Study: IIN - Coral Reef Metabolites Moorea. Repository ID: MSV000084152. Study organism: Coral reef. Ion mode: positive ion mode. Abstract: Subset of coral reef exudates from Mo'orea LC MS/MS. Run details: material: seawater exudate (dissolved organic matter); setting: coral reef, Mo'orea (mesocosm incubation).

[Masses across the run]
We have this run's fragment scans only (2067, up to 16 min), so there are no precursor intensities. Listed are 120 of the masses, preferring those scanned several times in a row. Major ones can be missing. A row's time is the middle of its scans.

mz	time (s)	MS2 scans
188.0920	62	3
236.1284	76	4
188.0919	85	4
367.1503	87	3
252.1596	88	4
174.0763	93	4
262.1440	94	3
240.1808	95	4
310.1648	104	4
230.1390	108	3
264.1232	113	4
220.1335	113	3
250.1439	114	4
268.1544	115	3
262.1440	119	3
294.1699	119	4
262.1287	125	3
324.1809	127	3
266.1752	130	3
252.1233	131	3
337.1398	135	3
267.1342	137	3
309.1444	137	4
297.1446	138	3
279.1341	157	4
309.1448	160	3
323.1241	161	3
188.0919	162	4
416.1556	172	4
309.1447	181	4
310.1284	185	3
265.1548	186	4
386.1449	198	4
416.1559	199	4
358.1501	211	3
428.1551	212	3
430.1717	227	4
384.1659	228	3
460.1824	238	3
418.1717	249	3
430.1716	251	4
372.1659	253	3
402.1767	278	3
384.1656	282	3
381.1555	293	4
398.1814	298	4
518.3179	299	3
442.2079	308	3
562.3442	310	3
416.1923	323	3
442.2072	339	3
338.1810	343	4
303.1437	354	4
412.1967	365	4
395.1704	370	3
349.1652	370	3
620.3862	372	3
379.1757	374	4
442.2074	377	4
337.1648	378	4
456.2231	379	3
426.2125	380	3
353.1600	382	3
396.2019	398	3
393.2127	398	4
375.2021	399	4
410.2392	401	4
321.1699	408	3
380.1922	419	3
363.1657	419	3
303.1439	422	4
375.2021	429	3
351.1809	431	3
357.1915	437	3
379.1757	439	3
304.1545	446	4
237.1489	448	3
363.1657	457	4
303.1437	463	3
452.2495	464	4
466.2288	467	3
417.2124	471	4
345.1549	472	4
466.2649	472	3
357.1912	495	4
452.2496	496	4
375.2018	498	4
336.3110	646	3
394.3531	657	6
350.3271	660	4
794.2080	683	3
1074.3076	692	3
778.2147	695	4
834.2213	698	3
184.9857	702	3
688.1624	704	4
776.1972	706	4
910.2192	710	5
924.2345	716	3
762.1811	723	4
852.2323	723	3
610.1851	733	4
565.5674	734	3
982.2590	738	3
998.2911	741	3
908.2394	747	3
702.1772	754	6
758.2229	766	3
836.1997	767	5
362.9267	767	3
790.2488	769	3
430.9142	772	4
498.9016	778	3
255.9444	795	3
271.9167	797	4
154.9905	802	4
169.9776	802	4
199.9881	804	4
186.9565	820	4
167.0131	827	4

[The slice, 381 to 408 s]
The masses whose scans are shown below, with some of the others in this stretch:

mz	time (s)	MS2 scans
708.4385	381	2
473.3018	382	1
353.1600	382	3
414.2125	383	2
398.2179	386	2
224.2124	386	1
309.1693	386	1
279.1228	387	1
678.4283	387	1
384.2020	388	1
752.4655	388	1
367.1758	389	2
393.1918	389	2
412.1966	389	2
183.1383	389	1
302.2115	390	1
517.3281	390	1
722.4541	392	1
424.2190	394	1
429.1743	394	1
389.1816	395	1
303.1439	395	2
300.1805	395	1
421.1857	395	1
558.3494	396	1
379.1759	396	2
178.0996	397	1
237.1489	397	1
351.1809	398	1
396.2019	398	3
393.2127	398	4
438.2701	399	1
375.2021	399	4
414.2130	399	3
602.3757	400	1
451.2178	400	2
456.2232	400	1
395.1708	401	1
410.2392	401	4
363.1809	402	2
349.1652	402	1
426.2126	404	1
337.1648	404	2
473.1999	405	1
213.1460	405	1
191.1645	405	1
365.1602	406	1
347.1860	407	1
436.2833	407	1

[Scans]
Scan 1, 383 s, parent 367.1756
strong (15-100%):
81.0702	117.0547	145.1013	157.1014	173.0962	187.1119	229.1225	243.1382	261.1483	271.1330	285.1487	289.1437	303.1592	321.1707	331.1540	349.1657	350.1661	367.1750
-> Ion formula C19H27O7+; adduct and structure open.
Fragment ions: 81.0702: C6H9+; 117.0547: C5H9O3+; 145.1013: C11H13+; 157.1014: C12H13+; 173.0962: C12H13O+; 187.1119: C13H15O+; 229.1225: C15H17O2+; 243.1382: C16H19O2+; 261.1483: C16H21O3+; 271.1330: C17H19O3+; 285.1487: C18H21O3+; 289.1437: C17H21O4+ loss of C2H6O3; 303.1592: C18H23O4+ loss of CH2O2 + H2O; 321.1707: C18H25O5+ loss of CH2O2; 331.1540: C19H23O5+ loss of 2 H2O; 349.1657: C19H25O6+ loss of H2O; 367.1750: precursor

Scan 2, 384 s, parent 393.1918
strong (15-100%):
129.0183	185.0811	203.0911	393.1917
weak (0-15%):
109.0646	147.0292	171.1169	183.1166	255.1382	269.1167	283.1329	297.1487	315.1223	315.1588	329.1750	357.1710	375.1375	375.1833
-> Ion formula C21H29O7+; adduct and structure open. This scan alone may not settle the call.
Fragment ions: 109.0646: C7H9O+; 129.0183: C5H5O4+; 147.0292: C5H7O5+; 171.1169: C13H15+; 183.1166: C14H15+; 185.0811: C9H13O4+; 203.0911: C9H15O5+; 255.1382: C17H19O2+; 283.1329: C18H19O3+; 297.1487: C19H21O3+; 315.1223: C18H19O5+; 315.1588: C19H23O4+ loss of C2H6O3; 329.1750: C20H25O4+ loss of CH2O2 + H2O; 357.1710: C21H25O5+ loss of 2 H2O; 393.1917: precursor

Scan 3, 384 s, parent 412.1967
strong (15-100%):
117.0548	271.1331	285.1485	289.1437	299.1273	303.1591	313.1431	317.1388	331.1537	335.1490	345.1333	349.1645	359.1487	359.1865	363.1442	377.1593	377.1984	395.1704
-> Tentative composition C20H30NO8+. This ion alone may not settle the call.
Fragment ions: 117.0548: C5H9O3+; 271.1331: C17H19O3+; 285.1485: C18H21O3+; 289.1437: C17H21O4+; 299.1273: C18H19O4+; 303.1591: C18H23O4+; 313.1431: C19H21O4+; 317.1388: C18H21O5+; 331.1537: C19H23O5+; 335.1490: C18H23O6+ loss of C2H7NO2; 345.1333: C19H21O6+; 349.1645: C19H25O6+ loss of CH5NO2; 359.1487: C20H23O6+ loss of 2 H2O + NH3; 363.1442: C19H23O7+; 377.1593: C20H25O7+ loss of H2O + NH3; 395.1704: C20H27O8+ loss of NH3

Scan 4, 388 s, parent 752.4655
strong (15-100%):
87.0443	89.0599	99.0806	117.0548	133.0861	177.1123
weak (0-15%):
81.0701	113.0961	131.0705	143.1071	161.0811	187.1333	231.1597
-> Tentative composition C33H70NO17+.
Fragment ions: 81.0701: C6H9+; 87.0443: C4H7O2+; 89.0599: C4H9O2+; 99.0806: C6H11O+; 117.0548: C5H9O3+; 131.0705: C6H11O3+; 133.0861: C6H13O3+; 143.1071: C8H15O2+; 161.0811: C7H13O4+; 177.1123: C8H17O4+; 187.1333: C10H19O3+; 231.1597: C12H23O4+

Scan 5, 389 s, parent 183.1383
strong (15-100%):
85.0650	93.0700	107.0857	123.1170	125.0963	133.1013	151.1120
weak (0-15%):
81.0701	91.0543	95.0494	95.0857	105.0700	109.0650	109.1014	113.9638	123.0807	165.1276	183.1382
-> Ion formula C11H19O2+; adduct and structure open.
Fragment ions: 81.0701: C6H9+; 85.0650: C5H9O+ loss of C6H10O; 91.0543: C7H7+; 93.0700: C7H9+ loss of C4H10O2; 95.0857: C7H11+ loss of C4H8O2; 105.0700: C8H9+; 107.0857: C8H11+ loss of C3H8O2; 109.0650: C7H9O+ loss of C4H10O; 109.1014: C8H13+ loss of C3H6O2; 123.0807: C8H11O+ loss of C3H8O; 123.1170: C9H15+ loss of C2H4O2; 125.0963: C8H13O+ loss of C3H6O; 133.1013: C10H13+; 151.1120: C10H15O+ loss of CH4O; 165.1276: C11H17O+ loss of H2O; 183.1382: precursor

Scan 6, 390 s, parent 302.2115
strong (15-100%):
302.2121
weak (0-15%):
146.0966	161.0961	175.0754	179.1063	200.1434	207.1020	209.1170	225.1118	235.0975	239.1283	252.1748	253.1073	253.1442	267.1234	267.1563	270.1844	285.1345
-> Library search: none. No confident formula. Losses from the precursor: CH4O to 270.1844. By mass alone: 146.0966 C10H12N+.

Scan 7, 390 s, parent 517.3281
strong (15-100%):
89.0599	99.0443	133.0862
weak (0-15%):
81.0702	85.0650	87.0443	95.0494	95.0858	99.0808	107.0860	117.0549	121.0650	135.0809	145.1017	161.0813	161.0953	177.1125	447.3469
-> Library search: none. No confident formula. By mass alone: 133.0862 C6H13O3+, 117.0549 C5H9O3+, 99.0808 C6H11O+, 99.0443 C5H7O2+, 95.0494 C6H7O+, 89.0599 C4H9O2+, 87.0443 C4H7O2+, 81.0702 C6H9+.

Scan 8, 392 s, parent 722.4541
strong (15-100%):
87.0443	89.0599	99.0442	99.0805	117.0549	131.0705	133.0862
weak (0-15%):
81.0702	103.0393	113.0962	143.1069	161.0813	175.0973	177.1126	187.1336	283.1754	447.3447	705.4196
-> Likely formula C32H64O16 ([M+NH4]+, ion C32H68NO16+).
Fragment ions: 81.0702: C6H9+; 87.0443: C4H7O2+; 89.0599: C4H9O2+; 99.0442: C5H7O2+; 99.0805: C6H11O+; 103.0393: C4H7O3+; 113.0962: C7H13O+; 117.0549: C5H9O3+; 131.0705: C6H11O3+; 133.0862: C6H13O3+; 143.1069: C8H15O2+; 161.0813: C7H13O4+; 175.0973: C8H15O4+; 177.1126: C8H17O4+; 187.1336: C10H19O3+; 283.1754: C12H27O7+

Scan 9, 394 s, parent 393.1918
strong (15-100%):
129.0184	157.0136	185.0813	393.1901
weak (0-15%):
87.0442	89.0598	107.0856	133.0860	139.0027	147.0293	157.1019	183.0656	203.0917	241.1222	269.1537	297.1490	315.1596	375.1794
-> Likely formula C21H28O7 ([M+H]+, ion C21H29O7+). This scan alone may not settle the call.
Structure candidates for C21H28O7 [M+H]+, most likely first: Nothospondin, COC1=C(C)C2CC(=O)OC3CC4C(C)C(O)C(O)C(=O)C4(C)C(C1=O)C32C (6%); Picrasin G, COC1=C(C)C2(O)CC(=O)OC3CC4C(C)CC(O)C(=O)C4(C)C(C1=O)C32C (5%); COC1=CC(C)C2CC3OC(=O)CC4C(C)(O)C(=O)C(O)C(C2(C)C1=O)C34C (4%); COC1C(=O)C=C(C)C2CC3OC(=O)CC4C(C)C(O)C5(O)OCC34C5C21C (3%); CC1=CC(=O)C(O)C2(C)C1CC1OC(=O)C(C)C3C(C)C(O)C4(O)OCC13C42 (3%); other (79%)
Fragment ions: 87.0442: C4H7O2+; 89.0598: C4H9O2+; 107.0856: C8H11+; 129.0184: C5H5O4+; 133.0860: C6H13O3+; 147.0293: C5H7O5+; 157.0136: C6H5O5+; 157.1019: C12H13+; 183.0656: C9H11O4+; 185.0813: C9H13O4+; 203.0917: C9H15O5+; 241.1222: C16H17O2+; 269.1537: C18H21O2+; 297.1490: C19H21O3+; 315.1596: C19H23O4+ loss of C2H6O3; 375.1794: C21H27O6+ loss of H2O; 393.1901: precursor

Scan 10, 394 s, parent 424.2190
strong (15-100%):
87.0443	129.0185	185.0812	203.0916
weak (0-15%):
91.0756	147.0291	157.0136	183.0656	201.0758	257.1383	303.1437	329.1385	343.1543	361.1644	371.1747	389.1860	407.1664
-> Likely formula C18H30O10 ([M+NH4]+, ion C18H34NO10+). Likely class: Carboxylic acids and derivatives.
Fragment ions: 87.0443: C4H7O2+; 91.0756: C4H11O2+; 129.0185: C5H5O4+; 147.0291: C5H7O5+; 157.0136: C6H5O5+; 183.0656: C9H11O4+; 185.0812: C9H13O4+; 203.0916: C9H15O5+; 257.1383: C13H21O5+; 303.1437: C14H23O7+

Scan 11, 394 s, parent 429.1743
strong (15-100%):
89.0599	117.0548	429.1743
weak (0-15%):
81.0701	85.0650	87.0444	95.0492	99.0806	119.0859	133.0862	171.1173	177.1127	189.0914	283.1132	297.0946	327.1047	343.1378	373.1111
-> Appears at about the same time as scan 10, and together they fit one molecule, C18H30O10, as [M+NH4]+ there and [M+Na]+ here. So this ion is probably C18H30NaO10+.
Fragment ions: 81.0701: C6H9+; 85.0650: C5H9O+; 87.0444: C4H7O2+; 89.0599: C4H9O2+; 95.0492: C6H7O+; 99.0806: C6H11O+; 117.0548: C5H9O3+; 119.0859: C9H11+; 133.0862: C6H13O3+; 171.1173: C13H15+; 177.1127: C8H17O4+; 189.0914: C12H13O2+; 297.0946: C12H18NaO7+; 327.1047: C13H20NaO8+; 343.1378: C14H24NaO8+ loss of C4H6O2; 373.1111: C14H22NaO10+ loss of C4H8; 429.1743: precursor

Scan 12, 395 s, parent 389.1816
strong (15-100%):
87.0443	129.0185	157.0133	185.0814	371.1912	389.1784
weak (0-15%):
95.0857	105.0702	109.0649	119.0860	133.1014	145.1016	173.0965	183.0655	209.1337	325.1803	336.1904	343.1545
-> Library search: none. Candidate ion formulas, none certain: C18H29O9+, score 0.71. Top candidate: [M+H]+ of C18H28O9. Assuming C18H29O9+: assigned product ions: 209.1337 C16H17+, 185.0814 C9H13O4+, 183.0655 C9H11O4+, 173.0965 C12H13O+, 157.0133 C6H5O5+, 145.1016 C11H13+, 133.1014 C10H13+, 129.0185 C5H5O4+, 119.0860 C9H11+, 109.0649 C7H9O+, 105.0702 C8H9+, 95.0857 C7H11+, 87.0443 C4H7O2+.

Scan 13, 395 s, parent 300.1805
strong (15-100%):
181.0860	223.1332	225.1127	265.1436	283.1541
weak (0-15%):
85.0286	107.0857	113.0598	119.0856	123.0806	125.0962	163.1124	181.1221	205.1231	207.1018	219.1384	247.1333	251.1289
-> Likely formula C15H22O5 ([M+NH4]+, ion C15H26NO5+).
Fragment ions: 85.0286: C4H5O2+; 107.0857: C8H11+; 113.0598: C6H9O2+; 119.0856: C9H11+; 123.0806: C8H11O+; 125.0962: C8H13O+; 163.1124: C11H15O+; 181.0860: C10H13O3+; 181.1221: C11H17O2+; 205.1231: C13H17O2+; 207.1018: C12H15O3+; 219.1384: C14H19O2+; 223.1332: C13H19O3+ loss of C2H7NO2; 225.1127: C12H17O4+ loss of C3H9NO; 247.1333: C15H19O3+ loss of 2 H2O + NH3; 251.1289: C14H19O4+; 265.1436: C15H21O4+ loss of H2O + NH3; 283.1541: C15H23O5+ loss of NH3

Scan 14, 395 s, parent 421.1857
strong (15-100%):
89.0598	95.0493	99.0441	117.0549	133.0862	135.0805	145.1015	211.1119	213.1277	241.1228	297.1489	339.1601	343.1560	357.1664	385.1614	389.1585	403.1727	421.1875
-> Likely formula C22H28O8 ([M+H]+, ion C22H29O8+).
Fragment ions: 89.0598: C4H9O2+; 95.0493: C6H7O+; 99.0441: C5H7O2+; 117.0549: C5H9O3+; 133.0862: C6H13O3+; 135.0805: C9H11O+; 145.1015: C11H13+; 211.1119: C15H15O+; 213.1277: C15H17O+; 241.1228: C16H17O2+; 297.1489: C19H21O3+; 339.1601: C21H23O4+; 389.1585: C21H25O7+ loss of CH4O; 421.1875: precursor

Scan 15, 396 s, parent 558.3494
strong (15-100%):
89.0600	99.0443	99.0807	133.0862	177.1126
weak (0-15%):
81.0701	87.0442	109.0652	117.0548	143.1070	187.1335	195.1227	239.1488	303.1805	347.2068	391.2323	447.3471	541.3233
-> Likely formula C25H48O12 ([M+NH4]+, ion C25H52NO12+).
Fragment ions: 81.0701: C6H9+; 87.0442: C4H7O2+; 89.0600: C4H9O2+; 99.0443: C5H7O2+; 99.0807: C6H11O+; 109.0652: C7H9O+; 117.0548: C5H9O3+; 133.0862: C6H13O3+; 143.1070: C8H15O2+; 177.1126: C8H17O4+; 187.1335: C10H19O3+; 195.1227: C8H19O5+; 239.1488: C10H23O6+; 303.1805: C15H27O6+; 541.3233: C25H49O12+ loss of NH3

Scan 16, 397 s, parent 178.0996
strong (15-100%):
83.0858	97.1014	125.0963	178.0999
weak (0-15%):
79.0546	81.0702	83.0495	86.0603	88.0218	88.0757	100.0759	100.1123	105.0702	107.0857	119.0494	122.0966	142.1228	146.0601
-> Tentatively 8-chlorooctanamide, NC(=O)CCCCCCCCl (C8H16ClNO, [M+H]+). Likely class: Fatty Acyls.
Structure candidates for C8H16ClNO [M+H]+, most likely first: 8-chlorooctanamide, NC(=O)CCCCCCCCl (64%); other (36%)
Fragment ions: 79.0546: C6H7+; 81.0702: C6H9+; 83.0858: C6H11+ loss of C2H6ClNO; 86.0603: C4H8NO+ loss of C4H9Cl; 97.1014: C7H13+ loss of CH4ClNO; 100.0759: C5H10NO+ loss of C3H7Cl; 100.1123: C6H14N+ loss of C2H3ClO; 142.1228: C8H16NO+ loss of HCl; 178.0999: precursor

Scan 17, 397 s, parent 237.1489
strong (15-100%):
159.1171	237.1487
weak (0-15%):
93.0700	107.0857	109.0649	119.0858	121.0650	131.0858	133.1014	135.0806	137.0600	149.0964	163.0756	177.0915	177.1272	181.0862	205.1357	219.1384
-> Likely formula C14H20O3 ([M+H]+, ion C14H21O3+).
Fragment ions: 93.0700: C7H9+; 107.0857: C8H11+; 109.0649: C7H9O+; 119.0858: C9H11+; 121.0650: C8H9O+; 131.0858: C10H11+; 133.1014: C10H13+; 135.0806: C9H11O+; 137.0600: C8H9O2+; 149.0964: C10H13O+ loss of C4H8O2; 159.1171: C12H15+ loss of C2H6O3; 163.0756: C10H11O2+ loss of C4H10O; 177.0915: C11H13O2+ loss of C3H8O; 177.1272: C12H17O+ loss of C2H4O2; 181.0862: C10H13O3+ loss of C4H8; 219.1384: C14H19O2+ loss of H2O; 237.1487: precursor

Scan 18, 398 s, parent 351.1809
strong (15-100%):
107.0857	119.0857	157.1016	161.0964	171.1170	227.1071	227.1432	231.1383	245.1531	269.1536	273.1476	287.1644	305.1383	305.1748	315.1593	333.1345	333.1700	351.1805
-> Ion formula C19H27O6+; adduct and structure open.
Fragment ions: 107.0857: C8H11+; 119.0857: C9H11+; 157.1016: C12H13+; 161.0964: C11H13O+; 171.1170: C13H15+; 227.1432: C16H19O+; 231.1383: C15H19O2+; 245.1531: C16H21O2+; 269.1536: C18H21O2+; 287.1644: C18H23O3+ loss of CH2O2 + H2O; 305.1383: C17H21O5+ loss of C2H6O; 305.1748: C18H25O4+ loss of CH2O2; 315.1593: C19H23O4+ loss of 2 H2O; 333.1700: C19H25O5+ loss of H2O; 351.1805: precursor

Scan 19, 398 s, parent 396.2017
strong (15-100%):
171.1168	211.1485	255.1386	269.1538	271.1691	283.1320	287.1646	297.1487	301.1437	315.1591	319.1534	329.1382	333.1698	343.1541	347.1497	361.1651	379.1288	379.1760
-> Likely formula C20H26O7 ([M+NH4]+, ion C20H30NO7+).
Fragment ions: 171.1168: C13H15+; 211.1485: C16H19+; 255.1386: C17H19O2+; 269.1538: C18H21O2+; 271.1691: C18H23O2+; 287.1646: C18H23O3+; 297.1487: C19H21O3+; 301.1437: C18H21O4+; 315.1591: C19H23O4+; 319.1534: C18H23O5+ loss of C2H7NO2; 329.1382: C19H21O5+; 333.1698: C19H25O5+ loss of CH5NO2; 343.1541: C20H23O5+ loss of 2 H2O + NH3; 347.1497: C19H23O6+; 361.1651: C20H25O6+ loss of H2O + NH3; 379.1760: C20H27O7+ loss of NH3

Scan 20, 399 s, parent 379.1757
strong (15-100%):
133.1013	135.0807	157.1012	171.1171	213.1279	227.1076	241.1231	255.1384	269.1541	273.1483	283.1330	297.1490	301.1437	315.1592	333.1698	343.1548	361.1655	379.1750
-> Elutes with scan 19, and the two masses fit one molecule, C20H26O7, as [M+NH4]+ there and [M+H]+ here. That would make the ion C20H27O7+.
Fragment ions: 133.1013: C10H13+; 135.0807: C9H11O+; 157.1012: C12H13+; 171.1171: C13H15+; 213.1279: C15H17O+; 227.1076: C15H15O2+; 241.1231: C16H17O2+; 255.1384: C17H19O2+; 269.1541: C18H21O2+; 273.1483: C17H21O3+; 283.1330: C18H19O3+; 297.1490: C19H21O3+; 301.1437: C18H21O4+ loss of C2H6O3; 315.1592: C19H23O4+ loss of CH2O2 + H2O; 333.1698: C19H25O5+ loss of CH2O2; 343.1548: C20H23O5+ loss of 2 H2O; 361.1655: C20H25O6+ loss of H2O; 379.1750: precursor

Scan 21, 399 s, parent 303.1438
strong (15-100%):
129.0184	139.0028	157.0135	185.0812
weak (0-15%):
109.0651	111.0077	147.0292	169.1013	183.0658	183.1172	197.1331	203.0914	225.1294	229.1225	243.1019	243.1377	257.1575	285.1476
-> Likely formula C14H22O7 ([M+H]+, ion C14H23O7+). Likely class: Carboxylic acids and derivatives.
Fragment ions: 111.0077: C5H3O3+; 129.0184: C5H5O4+; 147.0292: C5H7O5+; 157.0135: C6H5O5+; 183.0658: C9H11O4+; 185.0812: C9H13O4+; 203.0914: C9H15O5+

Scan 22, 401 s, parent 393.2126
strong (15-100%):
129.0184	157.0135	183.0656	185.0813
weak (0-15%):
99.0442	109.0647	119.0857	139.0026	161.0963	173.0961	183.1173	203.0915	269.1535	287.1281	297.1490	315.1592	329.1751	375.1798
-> Tentative composition C18H33O9+.
Fragment ions: 99.0442: C5H7O2+; 109.0647: C7H9O+; 119.0857: C9H11+; 129.0184: C5H5O4+; 157.0135: C6H5O5+; 161.0963: C11H13O+; 173.0961: C12H13O+; 183.0656: C9H11O4+; 183.1173: C14H15+; 185.0813: C9H13O4+; 203.0915: C9H15O5+

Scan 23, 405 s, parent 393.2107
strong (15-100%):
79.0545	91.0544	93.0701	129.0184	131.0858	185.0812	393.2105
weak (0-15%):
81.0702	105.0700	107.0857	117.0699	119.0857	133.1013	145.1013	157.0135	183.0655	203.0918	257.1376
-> Tentative composition C18H33O9+. This scan alone may not settle the call.
Fragment ions: 79.0545: C6H7+; 81.0702: C6H9+; 91.0544: C7H7+; 93.0701: C7H9+; 105.0700: C8H9+; 107.0857: C8H11+; 117.0699: C9H9+; 119.0857: C9H11+; 129.0184: C5H5O4+; 131.0858: C10H11+; 133.1013: C10H13+; 145.1013: C11H13+; 157.0135: C6H5O5+; 183.0655: C9H11O4+; 185.0812: C9H13O4+; 203.0918: C9H15O5+; 393.2105: precursor

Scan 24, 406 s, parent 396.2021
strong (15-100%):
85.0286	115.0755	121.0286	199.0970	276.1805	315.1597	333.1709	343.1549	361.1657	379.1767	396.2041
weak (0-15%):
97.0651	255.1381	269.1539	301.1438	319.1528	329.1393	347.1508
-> Ion formula C20H30NO7+; adduct and structure open.
Fragment ions: 85.0286: C4H5O2+; 97.0651: C6H9O+; 115.0755: C6H11O2+; 121.0286: C7H5O2+; 199.0970: C10H15O4+; 255.1381: C17H19O2+; 269.1539: C18H21O2+; 276.1805: C13H26NO5+; 301.1438: C18H21O4+; 315.1597: C19H23O4+; 329.1393: C19H21O5+; 333.1709: C19H25O5+ loss of CH5NO2; 343.1549: C20H23O5+ loss of 2 H2O + NH3; 361.1657: C20H25O6+ loss of H2O + NH3; 379.1767: C20H27O7+ loss of NH3; 396.2041: precursor

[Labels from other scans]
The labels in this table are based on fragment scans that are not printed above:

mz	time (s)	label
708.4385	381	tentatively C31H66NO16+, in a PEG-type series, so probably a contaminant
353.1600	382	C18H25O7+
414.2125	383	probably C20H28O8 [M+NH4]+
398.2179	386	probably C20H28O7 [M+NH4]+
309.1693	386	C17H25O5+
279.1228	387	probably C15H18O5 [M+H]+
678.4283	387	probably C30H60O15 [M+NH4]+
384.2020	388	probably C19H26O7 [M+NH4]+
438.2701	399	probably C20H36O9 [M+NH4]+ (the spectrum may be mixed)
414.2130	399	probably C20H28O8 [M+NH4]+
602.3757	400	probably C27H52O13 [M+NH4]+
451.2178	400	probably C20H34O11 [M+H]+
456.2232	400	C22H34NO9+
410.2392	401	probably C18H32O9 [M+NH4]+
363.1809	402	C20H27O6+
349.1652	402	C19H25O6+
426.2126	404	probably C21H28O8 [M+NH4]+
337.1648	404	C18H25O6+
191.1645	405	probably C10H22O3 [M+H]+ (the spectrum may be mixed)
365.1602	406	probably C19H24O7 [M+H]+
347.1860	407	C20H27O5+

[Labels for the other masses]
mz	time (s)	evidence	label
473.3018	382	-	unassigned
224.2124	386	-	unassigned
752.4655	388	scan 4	tentatively C33H70NO17+, in a PEG-type series, so probably a contaminant
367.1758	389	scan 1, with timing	probably [M+H]+ of the molecule that gives 384.2020 (C19H26O7)
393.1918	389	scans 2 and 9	probably C21H28O7 [M+H]+
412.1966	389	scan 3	tentatively C20H30NO8+
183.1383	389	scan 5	C11H19O2+
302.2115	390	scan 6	unassigned
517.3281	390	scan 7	unassigned
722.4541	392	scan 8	probably C32H64O16 [M+NH4]+
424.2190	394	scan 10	probably C18H30O10 [M+NH4]+
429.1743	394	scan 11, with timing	probably [M+Na]+ of the molecule that gives 424.2190 (C18H30O10)
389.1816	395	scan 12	unassigned
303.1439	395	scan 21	probably C14H22O7 [M+H]+
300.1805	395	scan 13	probably C15H22O5 [M+NH4]+
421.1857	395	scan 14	probably C22H28O8 [M+H]+
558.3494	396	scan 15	probably C25H48O12 [M+NH4]+
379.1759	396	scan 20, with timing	probably [M+H-H2O]+ of the molecule that gives 414.2130 (C20H28O8)
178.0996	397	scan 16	tentatively 8-chlorooctanamide, C8H16ClNO [M+H]+
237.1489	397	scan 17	probably C14H20O3 [M+H]+
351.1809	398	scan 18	C19H27O6+
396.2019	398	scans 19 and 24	probably C20H26O7 [M+NH4]+
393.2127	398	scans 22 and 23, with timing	probably [M+H]+ of the molecule that gives 410.2392 (C18H32O9)
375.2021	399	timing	probably [M+H-H2O]+ of the molecule that gives 410.2392 (C18H32O9)
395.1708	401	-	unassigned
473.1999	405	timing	probably [M+Na]+ of the molecule that gives 451.2178 (C20H34O11)
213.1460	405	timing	probably [M+Na]+ of the molecule that gives 191.1645 (C10H22O3)
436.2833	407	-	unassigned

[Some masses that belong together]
- At 388 s, 2 masses probably come from one molecule, C19H26O7: 384.2020 [M+NH4]+ and 367.1758 [M+H]+.
- At 394 s, 2 masses probably come from one molecule, C18H30O10: 424.2190 [M+NH4]+ and 429.1743 [M+Na]+.
- At 399 s, 2 masses probably come from one molecule, C20H28O8: 414.2130 [M+NH4]+ and 379.1759 [M+H-H2O]+.
- At 400 s, 2 masses probably come from one molecule, C20H34O11: 451.2178 [M+H]+ and 473.1999 [M+Na]+.
- At 401 s, 3 masses probably come from one molecule, C18H32O9: 410.2392 [M+NH4]+, 393.2127 [M+H]+ and 375.2021 [M+H-H2O]+.
- At 405 s, 2 masses probably come from one molecule, C10H22O3: 191.1645 [M+H]+ and 213.1460 [M+Na]+.